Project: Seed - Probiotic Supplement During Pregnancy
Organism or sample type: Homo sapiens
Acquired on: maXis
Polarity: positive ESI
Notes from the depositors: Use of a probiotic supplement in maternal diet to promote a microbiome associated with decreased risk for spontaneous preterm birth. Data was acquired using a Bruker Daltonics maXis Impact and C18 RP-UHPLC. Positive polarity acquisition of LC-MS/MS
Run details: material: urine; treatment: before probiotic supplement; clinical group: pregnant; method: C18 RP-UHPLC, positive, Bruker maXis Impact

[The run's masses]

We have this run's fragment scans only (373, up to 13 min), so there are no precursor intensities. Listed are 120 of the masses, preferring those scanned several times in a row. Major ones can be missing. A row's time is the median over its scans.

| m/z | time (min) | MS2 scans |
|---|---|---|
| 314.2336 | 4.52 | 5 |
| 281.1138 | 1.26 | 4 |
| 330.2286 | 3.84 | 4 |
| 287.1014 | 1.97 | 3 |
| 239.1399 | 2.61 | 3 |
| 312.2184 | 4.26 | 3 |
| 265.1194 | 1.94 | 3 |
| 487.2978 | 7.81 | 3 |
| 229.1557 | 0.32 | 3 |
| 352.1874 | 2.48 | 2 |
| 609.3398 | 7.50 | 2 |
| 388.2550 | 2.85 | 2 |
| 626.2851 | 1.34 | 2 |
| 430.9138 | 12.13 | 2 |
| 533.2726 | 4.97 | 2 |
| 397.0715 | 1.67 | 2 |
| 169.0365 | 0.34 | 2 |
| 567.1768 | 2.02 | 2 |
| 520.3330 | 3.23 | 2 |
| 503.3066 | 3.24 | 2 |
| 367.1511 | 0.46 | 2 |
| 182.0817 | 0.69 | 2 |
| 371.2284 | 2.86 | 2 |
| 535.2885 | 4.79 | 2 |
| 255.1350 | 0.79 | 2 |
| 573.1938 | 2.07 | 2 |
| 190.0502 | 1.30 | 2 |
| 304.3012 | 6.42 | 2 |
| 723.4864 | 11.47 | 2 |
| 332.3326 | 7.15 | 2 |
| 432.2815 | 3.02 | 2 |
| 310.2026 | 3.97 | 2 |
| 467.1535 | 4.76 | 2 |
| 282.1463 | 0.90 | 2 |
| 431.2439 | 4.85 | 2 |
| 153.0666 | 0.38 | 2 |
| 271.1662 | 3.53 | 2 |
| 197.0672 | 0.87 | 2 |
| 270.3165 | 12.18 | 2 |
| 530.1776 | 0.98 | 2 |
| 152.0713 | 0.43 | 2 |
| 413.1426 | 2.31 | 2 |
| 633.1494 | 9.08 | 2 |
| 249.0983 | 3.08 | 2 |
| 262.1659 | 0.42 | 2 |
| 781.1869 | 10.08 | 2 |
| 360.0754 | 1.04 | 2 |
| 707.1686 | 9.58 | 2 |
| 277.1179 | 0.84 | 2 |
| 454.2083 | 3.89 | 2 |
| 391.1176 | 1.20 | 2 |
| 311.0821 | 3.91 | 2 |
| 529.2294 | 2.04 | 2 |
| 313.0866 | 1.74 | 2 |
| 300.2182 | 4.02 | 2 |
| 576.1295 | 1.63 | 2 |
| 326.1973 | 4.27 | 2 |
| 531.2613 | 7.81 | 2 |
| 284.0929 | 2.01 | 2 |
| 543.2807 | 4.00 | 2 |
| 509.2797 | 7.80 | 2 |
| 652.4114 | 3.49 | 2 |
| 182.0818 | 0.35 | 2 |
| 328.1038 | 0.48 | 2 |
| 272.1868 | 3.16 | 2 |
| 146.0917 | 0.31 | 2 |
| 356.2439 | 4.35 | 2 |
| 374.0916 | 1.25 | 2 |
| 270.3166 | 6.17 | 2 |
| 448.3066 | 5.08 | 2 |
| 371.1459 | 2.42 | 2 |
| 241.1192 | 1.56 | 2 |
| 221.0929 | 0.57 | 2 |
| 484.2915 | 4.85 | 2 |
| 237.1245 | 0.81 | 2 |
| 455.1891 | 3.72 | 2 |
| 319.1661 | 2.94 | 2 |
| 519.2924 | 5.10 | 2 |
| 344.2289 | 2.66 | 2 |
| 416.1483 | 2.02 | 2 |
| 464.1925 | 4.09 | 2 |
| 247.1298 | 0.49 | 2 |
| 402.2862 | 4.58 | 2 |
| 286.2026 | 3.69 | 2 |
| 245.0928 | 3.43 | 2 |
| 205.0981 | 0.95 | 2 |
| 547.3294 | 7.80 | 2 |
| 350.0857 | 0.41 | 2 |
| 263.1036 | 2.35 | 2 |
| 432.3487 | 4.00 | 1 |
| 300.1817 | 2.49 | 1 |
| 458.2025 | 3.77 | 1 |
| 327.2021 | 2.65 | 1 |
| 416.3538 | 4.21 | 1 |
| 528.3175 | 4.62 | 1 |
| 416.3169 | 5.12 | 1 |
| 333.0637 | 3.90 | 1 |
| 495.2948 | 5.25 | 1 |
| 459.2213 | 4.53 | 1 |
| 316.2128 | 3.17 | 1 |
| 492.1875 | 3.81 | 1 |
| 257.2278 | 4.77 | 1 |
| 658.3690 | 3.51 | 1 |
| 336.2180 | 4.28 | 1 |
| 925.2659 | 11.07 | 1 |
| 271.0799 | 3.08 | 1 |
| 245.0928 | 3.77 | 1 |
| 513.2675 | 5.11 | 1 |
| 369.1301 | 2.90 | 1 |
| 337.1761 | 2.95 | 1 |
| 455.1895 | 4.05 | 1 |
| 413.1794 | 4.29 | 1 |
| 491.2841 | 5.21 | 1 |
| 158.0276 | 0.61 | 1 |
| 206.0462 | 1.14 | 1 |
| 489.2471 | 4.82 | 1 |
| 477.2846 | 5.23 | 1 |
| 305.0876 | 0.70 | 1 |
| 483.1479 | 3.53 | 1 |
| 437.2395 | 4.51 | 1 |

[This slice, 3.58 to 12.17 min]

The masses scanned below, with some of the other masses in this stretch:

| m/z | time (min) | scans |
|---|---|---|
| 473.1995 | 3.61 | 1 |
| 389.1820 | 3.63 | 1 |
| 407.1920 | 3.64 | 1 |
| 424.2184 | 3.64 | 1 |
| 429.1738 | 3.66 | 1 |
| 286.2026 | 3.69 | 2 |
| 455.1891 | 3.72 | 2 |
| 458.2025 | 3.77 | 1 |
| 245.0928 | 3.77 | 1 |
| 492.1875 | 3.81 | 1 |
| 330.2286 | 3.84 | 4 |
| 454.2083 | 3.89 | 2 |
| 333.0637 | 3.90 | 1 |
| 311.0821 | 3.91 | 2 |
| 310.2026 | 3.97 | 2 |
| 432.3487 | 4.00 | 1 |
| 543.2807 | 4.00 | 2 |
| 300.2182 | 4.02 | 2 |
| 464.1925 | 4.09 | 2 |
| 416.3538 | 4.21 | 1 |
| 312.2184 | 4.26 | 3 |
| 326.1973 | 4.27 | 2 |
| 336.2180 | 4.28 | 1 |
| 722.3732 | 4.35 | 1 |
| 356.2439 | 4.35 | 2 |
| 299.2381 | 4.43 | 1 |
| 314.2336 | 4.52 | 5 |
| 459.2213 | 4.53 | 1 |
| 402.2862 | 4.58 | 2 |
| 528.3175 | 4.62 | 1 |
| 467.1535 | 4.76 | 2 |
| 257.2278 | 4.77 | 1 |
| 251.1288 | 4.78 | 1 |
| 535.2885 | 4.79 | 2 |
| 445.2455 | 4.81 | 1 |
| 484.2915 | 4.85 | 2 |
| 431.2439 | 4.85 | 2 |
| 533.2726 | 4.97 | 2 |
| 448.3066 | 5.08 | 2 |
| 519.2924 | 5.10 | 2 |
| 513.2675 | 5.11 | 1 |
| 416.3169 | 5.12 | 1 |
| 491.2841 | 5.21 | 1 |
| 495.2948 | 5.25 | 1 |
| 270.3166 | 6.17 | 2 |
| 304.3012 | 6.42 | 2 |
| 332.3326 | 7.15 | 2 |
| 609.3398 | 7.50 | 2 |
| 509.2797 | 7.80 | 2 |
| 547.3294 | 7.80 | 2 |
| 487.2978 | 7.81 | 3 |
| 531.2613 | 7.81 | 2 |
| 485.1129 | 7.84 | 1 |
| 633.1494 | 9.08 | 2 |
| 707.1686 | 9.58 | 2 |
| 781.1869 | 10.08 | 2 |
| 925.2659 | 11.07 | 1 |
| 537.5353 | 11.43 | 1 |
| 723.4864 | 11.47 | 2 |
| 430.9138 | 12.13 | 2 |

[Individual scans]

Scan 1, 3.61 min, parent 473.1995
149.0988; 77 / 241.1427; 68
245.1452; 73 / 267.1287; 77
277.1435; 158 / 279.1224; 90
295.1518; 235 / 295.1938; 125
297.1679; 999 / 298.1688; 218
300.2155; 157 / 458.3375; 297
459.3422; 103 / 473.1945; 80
Losses from the precursor: C6H8O6 to 297.1679. Formula: undetermined. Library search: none.

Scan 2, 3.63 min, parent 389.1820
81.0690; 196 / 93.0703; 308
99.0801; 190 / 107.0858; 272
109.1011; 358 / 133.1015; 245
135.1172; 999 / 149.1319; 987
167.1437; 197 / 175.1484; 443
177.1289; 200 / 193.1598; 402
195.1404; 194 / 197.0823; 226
Ion formula probably C18H29O9+. Estimated probability 0.90.
Annotated peaks:
- 93.0703 C7H9+
- 99.0801 C6H11O+
- 107.0858 C8H11+
- 109.1011 C8H13+
- 133.1015 C10H13+
- 135.1172 C10H15+
- 149.1319 C11H17+
- 167.1437 C11H19O+
- 175.1484 C13H19+
- 193.1598 C13H21O+

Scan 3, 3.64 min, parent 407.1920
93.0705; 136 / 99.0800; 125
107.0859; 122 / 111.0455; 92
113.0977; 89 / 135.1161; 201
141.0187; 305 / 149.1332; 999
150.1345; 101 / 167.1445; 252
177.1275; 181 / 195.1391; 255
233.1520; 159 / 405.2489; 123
Ion C18H31O10+, likely [M+H]+ of C18H30O10; structure open. Estimated probability 0.94.
Annotated peaks:
- 93.0705 C7H9+
- 99.0800 C6H11O+
- 107.0859 C8H11+
- 135.1161 C10H15+
- 141.0187 C6H5O4+
- 149.1332 C11H17+
- 177.1275 C12H17O+
- 195.1391 C12H19O2+

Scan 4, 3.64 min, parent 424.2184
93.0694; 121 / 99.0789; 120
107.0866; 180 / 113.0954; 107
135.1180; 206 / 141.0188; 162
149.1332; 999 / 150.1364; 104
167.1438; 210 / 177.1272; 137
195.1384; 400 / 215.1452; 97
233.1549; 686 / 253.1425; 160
Elutes with scan 3, and together they fit one molecule, C18H30O10, as [M+H]+ there and [M+NH4]+ here. That would make the ion C18H34NO10+.
Annotated peaks:
- 93.0694 C7H9+
- 107.0866 C8H11+
- 113.0954 C7H13O+
- 135.1180 C10H15+
- 141.0188 C6H5O4+
- 149.1332 C11H17+
- 167.1438 C11H19O+
- 177.1272 C12H17O+
- 195.1384 C12H19O2+
- 233.1549 C15H21O2+

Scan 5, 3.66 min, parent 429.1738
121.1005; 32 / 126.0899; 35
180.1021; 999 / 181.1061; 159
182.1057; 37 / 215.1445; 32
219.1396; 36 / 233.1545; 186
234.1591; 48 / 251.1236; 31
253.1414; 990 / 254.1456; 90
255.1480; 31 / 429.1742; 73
Appears at about the same time as scan 3, and together they fit one molecule, C18H30O10, as [M+H]+ there and [M+Na]+ here. So this ion is probably C18H30NaO10+.
Annotated peaks:
- 233.1545 C15H21O2+
- 253.1414 C12H22NaO4+
- 429.1742 precursor

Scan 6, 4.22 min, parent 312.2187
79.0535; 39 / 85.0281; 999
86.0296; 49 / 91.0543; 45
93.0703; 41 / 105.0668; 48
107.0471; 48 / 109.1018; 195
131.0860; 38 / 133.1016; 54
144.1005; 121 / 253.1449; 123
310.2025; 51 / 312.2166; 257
Composition C17H30NO4+; not identified further. Estimated probability 1.00. Likely class: Fatty Acyls.
Annotated peaks:
- 85.0281 C4H5O2+
- 91.0543 C7H7+
- 93.0703 C7H9+
- 109.1018 C8H13+
- 133.1016 C10H13+
- 253.1449 C14H21O4+
- 312.2166 precursor

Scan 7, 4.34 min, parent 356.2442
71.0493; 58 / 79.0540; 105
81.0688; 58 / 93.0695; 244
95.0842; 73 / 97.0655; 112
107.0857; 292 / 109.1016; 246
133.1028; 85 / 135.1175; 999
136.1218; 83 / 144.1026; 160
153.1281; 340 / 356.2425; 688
Ion C19H34NO5+, likely [M+H]+ of C19H33NO5; structure open. Estimated probability 0.71.
Annotated peaks:
- 71.0493 C4H7O+
- 79.0540 C6H7+
- 93.0695 C7H9+
- 97.0655 C6H9O+
- 107.0857 C8H11+
- 109.1016 C8H13+
- 135.1175 C10H15+
- 144.1026 C7H14NO2+
- 153.1281 C10H17O+
- 356.2425 precursor

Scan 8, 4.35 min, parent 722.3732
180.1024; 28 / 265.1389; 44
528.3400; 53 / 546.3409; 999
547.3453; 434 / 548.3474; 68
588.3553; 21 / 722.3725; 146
Ion C35H57NNaO13+, likely [M+Na]+ of C35H57NO13; structure open. This ion alone may not settle the call. Estimated probability 0.84.
Annotated peaks:
- 528.3400 C24H50NO11+
- 546.3409 C29H49NNaO7+
- 722.3725 precursor

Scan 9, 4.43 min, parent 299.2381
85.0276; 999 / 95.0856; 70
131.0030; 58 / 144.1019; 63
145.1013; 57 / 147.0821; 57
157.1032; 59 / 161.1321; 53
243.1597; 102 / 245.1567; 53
Composition C21H31O+; not identified further. This scan alone may not settle the call. Some main peaks are unassigned, so the spectrum may be mixed.

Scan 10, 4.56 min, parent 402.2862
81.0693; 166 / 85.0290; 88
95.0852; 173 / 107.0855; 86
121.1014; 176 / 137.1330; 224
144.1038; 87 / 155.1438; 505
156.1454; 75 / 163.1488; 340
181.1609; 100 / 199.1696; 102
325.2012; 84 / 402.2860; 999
Ion C21H40NO6+, likely [M+H]+ of C21H39NO6; structure open. Estimated probability 0.89.
Annotated peaks:
- 81.0693 C6H9+
- 85.0290 C4H5O2+
- 95.0852 C7H11+
- 107.0855 C8H11+
- 121.1014 C9H13+
- 137.1330 C10H17+
- 155.1438 C10H19O+
- 163.1488 C12H19+
- 199.1696 C12H23O2+
- 325.2012 C18H29O5+
- 402.2860 precursor

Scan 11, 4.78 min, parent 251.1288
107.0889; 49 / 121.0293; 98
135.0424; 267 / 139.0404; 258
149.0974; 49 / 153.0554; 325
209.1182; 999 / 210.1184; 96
Ion C14H19O4+, likely [M+H]+ of C14H18O4; structure open. Estimated probability 0.79.
Annotated peaks:
- 121.0293 C7H5O2+
- 149.0974 C10H13O+
- 153.0554 C8H9O3+
- 209.1182 C12H17O3+

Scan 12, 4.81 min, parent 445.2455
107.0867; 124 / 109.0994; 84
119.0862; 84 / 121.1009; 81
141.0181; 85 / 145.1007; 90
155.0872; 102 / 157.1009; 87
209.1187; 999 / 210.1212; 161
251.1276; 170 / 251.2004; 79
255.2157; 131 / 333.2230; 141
Small ions: 157.1009 C12H13+, 145.1007 C11H13+, 121.1009 C9H13+, 119.0862 C9H11+. Formula: undetermined. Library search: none.

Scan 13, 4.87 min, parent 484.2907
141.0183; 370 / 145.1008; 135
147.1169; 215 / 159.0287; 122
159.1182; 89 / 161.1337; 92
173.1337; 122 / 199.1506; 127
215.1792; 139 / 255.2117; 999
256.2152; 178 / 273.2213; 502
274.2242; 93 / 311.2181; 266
Likely Androsterone glucuronide, CC12CCC3C(CCC4CC(OC5OC(C(=O)O)C(O)C(O)C5O)CCC43C)C1CCC2=O or a close isomer (C25H38O8, [M+NH4]+). Estimated probability 0.72. Likely class: Steroids and steroid derivatives.
Annotated peaks:
- 141.0183 C6H5O4+
- 145.1008 C11H13+
- 147.1169 C11H15+
- 159.0287 C6H7O5+
- 161.1337 C12H17+
- 173.1337 C13H17+
- 215.1792 C16H23+
- 255.2117 C19H27+
- 273.2213 C19H29O+

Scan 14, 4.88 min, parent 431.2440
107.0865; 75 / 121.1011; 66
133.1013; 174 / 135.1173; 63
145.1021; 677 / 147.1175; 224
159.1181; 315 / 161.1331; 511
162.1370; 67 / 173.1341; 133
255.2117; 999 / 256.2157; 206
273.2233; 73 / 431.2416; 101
Appears at about the same time as scan 13, and together they fit one molecule, C25H38O8, as [M+NH4]+ there and [M+H-2H2O]+ here. Likely Androsterone glucuronide, CC12CCC3C(CCC4CC(OC5OC(C(=O)O)C(O)C(O)C5O)CCC43C)C1CCC2=O or a close isomer (C25H38O8, [M+H-2H2O]+). Estimated probability 0.82.
Annotated peaks:
- 107.0865 C8H11+
- 121.1011 C9H13+
- 133.1013 C10H13+
- 135.1173 C10H15+
- 145.1021 C11H13+
- 147.1175 C11H15+
- 159.1181 C12H15+
- 161.1331 C12H17+
- 255.2117 C19H27+
- 273.2233 C19H29O+
- 431.2416 precursor

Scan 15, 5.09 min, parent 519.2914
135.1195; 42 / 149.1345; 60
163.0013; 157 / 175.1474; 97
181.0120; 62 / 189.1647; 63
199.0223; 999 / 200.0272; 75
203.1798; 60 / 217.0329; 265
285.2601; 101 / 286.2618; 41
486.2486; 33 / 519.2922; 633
Likely Pregnanediol glucuronide, CC(O)C1CCC2C3CCC4CC(OC5OC(C(=O)O)C(O)C(O)C5O)CCC4(C)C3CCC12C or a close isomer (C27H44O8, [M+Na]+). Estimated probability 0.72.
Annotated peaks:
- 163.0013 C6H4NaO4+
- 181.0120 C6H6NaO5+
- 189.1647 C14H21+
- 199.0223 C6H8NaO6+
- 203.1798 C15H23+
- 217.0329 C6H10NaO7+
- 519.2922 precursor

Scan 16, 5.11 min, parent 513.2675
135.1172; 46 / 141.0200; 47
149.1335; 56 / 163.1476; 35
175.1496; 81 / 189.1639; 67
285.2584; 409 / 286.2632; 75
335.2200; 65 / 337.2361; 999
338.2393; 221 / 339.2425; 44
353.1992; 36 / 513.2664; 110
Ion formula probably C24H42NaO10+. This scan alone may not settle the call. Estimated probability 0.68.
Structure candidates for C24H42O10 [M+Na]+, most likely first:
- 0.05 12-O-Glucuronoside-13-hydroxyoctadec-9Z-enoate, CCCCCC(OC1OC(C(=O)O)C(O)C(O)C1O)C(O)CC=CCCCCCCCC(=O)O
- 0.04 10-Hydroxy-octadec-12Z-enoate-9-glucuronide, CCCCCC=CCC(O)C(CCCCCCCC(=O)O)OC1OC(C(=O)O)C(O)C(O)C1O
- 0.04 9-Hydroxy-10-O-glucuronoside-12Z-octadecenoate, CCCCCC=CCC(OC1OC(C(=O)O)C(O)C(O)C1O)C(O)CCCCCCCC(=O)O
- 0.03 12-Hydroxy-13-O-glucuronoside-octadec-9Z-enoate, CCCCCC(O)C(CC=CCCCCCCCC(=O)O)OC1OC(C(=O)O)C(O)C(O)C1O
- 0.84 not listed
Annotated peaks:
- 135.1172 C10H15+
- 149.1335 C11H17+
- 189.1639 C14H21+
- 285.2584 C21H33+
- 335.2200 C18H32NaO4+
- 337.2361 C18H34NaO4+
- 513.2664 precursor

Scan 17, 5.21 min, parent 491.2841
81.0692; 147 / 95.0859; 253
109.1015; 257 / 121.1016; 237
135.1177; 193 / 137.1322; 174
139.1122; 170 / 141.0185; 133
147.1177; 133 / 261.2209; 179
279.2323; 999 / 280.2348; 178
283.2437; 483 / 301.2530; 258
Ion formula probably C24H43O10+. This ion alone may not settle the call. Estimated probability 0.59.
Annotated peaks:
- 81.0692 C6H9+
- 95.0859 C7H11+
- 109.1015 C8H13+
- 121.1016 C9H13+
- 135.1177 C10H15+
- 137.1322 C10H17+
- 139.1122 C9H15O+
- 141.0185 C6H5O4+
- 147.1177 C11H15+
- 261.2209 C18H29O+
- 279.2323 C18H31O2+
- 283.2437 C21H31+
- 301.2530 C21H33O+

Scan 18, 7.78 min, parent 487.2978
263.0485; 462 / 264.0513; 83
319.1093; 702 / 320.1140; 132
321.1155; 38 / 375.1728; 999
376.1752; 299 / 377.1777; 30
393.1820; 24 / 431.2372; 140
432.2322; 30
Tentatively CC(C)(C)c1cc2c(c(C(C)(C)C)c1)OP(=O)(O)Oc1c(cc(C(C)(C)C)cc1C(C)(C)C)C2 (C29H43O4P, [M+H]+). Estimated probability 0.53. Likely class: Organic phosphoric acids and derivatives.
Structure candidates for C29H43O4P [M+H]+, most likely first:
- 0.53 CC(C)(C)c1cc2c(c(C(C)(C)C)c1)OP(=O)(O)Oc1c(cc(C(C)(C)C)cc1C(C)(C)C)C2
- 0.04 CC(C)(C)c1ccc2c(C(C)(C)C)c1Cc1c(C(C)(C)C)ccc(c1C(C)(C)C)OP(=O)(O)O2
- 0.04 COP1(=O)Oc2c(cc(C(C)(C)C)cc2C(C)(C)C)-c2cc(C(C)(C)C)cc(C(C)(C)C)c2O1
- 0.04 CC(C)(C)c1cc2c(c(C(C)(C)C)c1)Cc1c(cc(C(C)(C)C)cc1C(C)(C)C)OP(=O)(O)O2
- 0.35 not listed
Annotated peaks:
- 319.1093 C17H20O4P+
- 375.1728 C21H28O4P+
- 431.2372 C25H36O4P+

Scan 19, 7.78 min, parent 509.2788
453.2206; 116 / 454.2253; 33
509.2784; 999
Elutes with scan 18, and the two masses fit one molecule, C29H43O4P, as [M+H]+ there and [M+Na]+ here. That would make the ion C29H43NaO4P+.

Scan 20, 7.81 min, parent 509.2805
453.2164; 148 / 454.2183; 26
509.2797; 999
Appears at about the same time as scan 18, and the two masses fit one molecule, C29H43O4P, as [M+H]+ there and [M+Na]+ here. The ion is then C29H43NaO4P+.
Annotated peaks:
- 453.2164 C25H35NaO4P+
- 509.2797 precursor

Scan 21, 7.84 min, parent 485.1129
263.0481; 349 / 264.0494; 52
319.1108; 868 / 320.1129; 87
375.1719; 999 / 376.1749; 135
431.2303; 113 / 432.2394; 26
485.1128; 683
Ion formula probably C23H21F3N2NaO3S+. This ion alone may not settle the call.

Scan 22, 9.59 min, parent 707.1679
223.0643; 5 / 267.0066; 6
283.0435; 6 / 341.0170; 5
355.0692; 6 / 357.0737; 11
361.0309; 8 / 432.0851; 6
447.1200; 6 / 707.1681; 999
Likely siloxane background ion. This scan alone may not settle the call. Estimated probability 0.93.

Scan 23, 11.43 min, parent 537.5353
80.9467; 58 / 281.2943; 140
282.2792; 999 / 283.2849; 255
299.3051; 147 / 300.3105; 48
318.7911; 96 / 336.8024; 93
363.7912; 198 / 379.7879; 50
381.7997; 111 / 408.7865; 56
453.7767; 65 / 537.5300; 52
Tentatively N-[2-(hexadecanoylamino)ethyl]hexadecanamide, CCCCCCCCCCCCCCCC(=O)NCCNC(=O)CCCCCCCCCCCCCCC or a related isomer (C34H68N2O2, [M+H]+). Estimated probability 0.64.
Annotated peaks:
- 281.2943 C18H37N2+
- 282.2792 C18H36NO+
- 299.3051 C18H39N2O+

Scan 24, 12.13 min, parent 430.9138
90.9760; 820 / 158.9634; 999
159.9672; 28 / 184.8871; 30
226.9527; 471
Likely salt cluster ion. Estimated probability 0.80.

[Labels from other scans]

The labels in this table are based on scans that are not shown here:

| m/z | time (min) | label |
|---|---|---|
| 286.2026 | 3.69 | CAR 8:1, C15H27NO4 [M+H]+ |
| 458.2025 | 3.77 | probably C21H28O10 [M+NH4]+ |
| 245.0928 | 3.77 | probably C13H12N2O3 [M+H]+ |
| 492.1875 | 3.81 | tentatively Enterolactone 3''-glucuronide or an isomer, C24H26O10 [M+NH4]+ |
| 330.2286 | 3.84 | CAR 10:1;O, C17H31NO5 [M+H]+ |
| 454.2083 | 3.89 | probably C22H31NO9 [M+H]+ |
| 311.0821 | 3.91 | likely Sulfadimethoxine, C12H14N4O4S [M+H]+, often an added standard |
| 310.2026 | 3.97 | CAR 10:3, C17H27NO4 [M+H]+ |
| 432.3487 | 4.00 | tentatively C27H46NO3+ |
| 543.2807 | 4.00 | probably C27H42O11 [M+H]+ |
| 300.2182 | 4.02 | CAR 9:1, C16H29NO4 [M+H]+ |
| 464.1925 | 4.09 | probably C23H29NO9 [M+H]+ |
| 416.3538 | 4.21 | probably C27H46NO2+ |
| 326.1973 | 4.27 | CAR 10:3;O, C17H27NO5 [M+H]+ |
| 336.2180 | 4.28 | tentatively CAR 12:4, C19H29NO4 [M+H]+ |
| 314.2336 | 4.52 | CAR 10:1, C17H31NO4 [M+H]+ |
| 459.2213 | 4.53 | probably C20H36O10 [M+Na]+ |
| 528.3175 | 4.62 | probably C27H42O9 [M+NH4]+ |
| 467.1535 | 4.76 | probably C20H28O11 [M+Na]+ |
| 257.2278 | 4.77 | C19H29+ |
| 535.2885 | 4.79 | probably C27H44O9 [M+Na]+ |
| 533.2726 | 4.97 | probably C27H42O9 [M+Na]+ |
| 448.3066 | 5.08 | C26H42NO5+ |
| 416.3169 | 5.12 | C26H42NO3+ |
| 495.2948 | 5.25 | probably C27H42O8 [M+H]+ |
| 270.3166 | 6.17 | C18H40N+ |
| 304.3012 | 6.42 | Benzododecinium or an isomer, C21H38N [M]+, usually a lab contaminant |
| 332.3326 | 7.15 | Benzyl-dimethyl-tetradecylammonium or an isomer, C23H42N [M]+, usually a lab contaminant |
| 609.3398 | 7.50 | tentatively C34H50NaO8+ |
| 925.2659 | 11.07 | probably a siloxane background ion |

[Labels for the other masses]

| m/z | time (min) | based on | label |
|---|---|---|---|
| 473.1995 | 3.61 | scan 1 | unknown |
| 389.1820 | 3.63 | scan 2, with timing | probably [M+H-H2O]+ of the molecule that gives 407.1920 (C18H30O10) |
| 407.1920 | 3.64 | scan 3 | probably C18H30O10 [M+H]+ |
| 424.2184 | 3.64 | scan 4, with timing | probably [M+NH4]+ of the molecule that gives 407.1920 (C18H30O10) |
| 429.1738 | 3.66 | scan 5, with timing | probably [M+Na]+ of the molecule that gives 407.1920 (C18H30O10) |
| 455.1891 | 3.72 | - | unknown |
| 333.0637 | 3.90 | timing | probably [M+Na]+ of the molecule that gives 311.0821 (likely Sulfadimethoxine), often an added standard |
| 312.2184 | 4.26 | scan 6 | C17H30NO4+ |
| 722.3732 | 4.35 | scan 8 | probably C35H57NO13 [M+Na]+ |
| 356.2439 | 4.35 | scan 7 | probably C19H33NO5 [M+H]+ |
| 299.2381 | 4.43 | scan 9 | probably C21H31O+ (the spectrum may be mixed) |
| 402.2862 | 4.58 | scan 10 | probably C21H39NO6 [M+H]+ |
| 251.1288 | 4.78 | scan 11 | probably C14H18O4 [M+H]+ |
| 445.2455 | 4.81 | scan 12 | unknown |
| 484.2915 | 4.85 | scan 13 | likely Androsterone glucuronide or an isomer, C25H38O8 [M+NH4]+ |
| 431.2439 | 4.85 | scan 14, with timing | probably [M+H-2H2O]+ of the molecule that gives 484.2915 (likely Androsterone glucuronide or an isomer) |
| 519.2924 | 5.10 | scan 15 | likely Pregnanediol glucuronide or an isomer, C27H44O8 [M+Na]+ |
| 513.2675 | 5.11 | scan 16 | tentatively C24H42NaO10+ |
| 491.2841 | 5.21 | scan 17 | tentatively C24H43O10+ |
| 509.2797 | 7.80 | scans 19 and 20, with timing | probably [M+Na]+ of the molecule that gives 487.2978 (C29H43O4P), usually a lab contaminant |
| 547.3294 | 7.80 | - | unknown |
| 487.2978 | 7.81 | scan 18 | tentatively CC(C)(C)c1cc2c(c(C(C)(C)C)c1)OP(=O)(O)Oc1c(cc(C(C)(C)C)cc1C(C)(C)C)C2, C29H43O4P [M+H]+, usually a lab contaminant |
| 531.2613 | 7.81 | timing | probably [M+2Na-H]+ of the molecule that gives 487.2978 (C29H43O4P), usually a lab contaminant |
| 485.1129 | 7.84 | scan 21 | tentatively C23H21F3N2NaO3S+ |
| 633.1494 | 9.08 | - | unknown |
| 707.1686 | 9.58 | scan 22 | probably a siloxane background ion |
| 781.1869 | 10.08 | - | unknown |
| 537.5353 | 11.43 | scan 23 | tentatively N-[2-(hexadecanoylamino)ethyl]hexadecanamide or an isomer, C34H68N2O2 [M+H]+, usually a lab contaminant |
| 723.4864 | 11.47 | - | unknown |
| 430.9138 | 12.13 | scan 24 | probably a salt cluster ion |

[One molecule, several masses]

- At 3.64 min, 4 masses probably come from one molecule, C18H30O10: 407.1920 [M+H]+, 429.1738 [M+Na]+, 424.2184 [M+NH4]+ and 389.1820 [M+H-H2O]+.
- At 3.91 min, 2 masses probably come from one molecule, likely Sulfadimethoxine (C12H14N4O4S), often an added standard: 311.0821 [M+H]+ and 333.0637 [M+Na]+.
- At 4.85 min, 2 masses probably come from one molecule, likely Androsterone glucuronide or an isomer (C25H38O8): 484.2915 [M+NH4]+ and 431.2439 [M+H-2H2O]+.
- At 7.81 min, 3 masses probably come from one molecule, tentatively CC(C)(C)c1cc2c(c(C(C)(C)C)c1)OP(=O)(O)Oc1c(cc(C(C)(C)C)cc1C(C)(C)C)C2 (C29H43O4P), usually a lab contaminant: 487.2978 [M+H]+, 509.2797 [M+Na]+ and 531.2613 [M+2Na-H]+.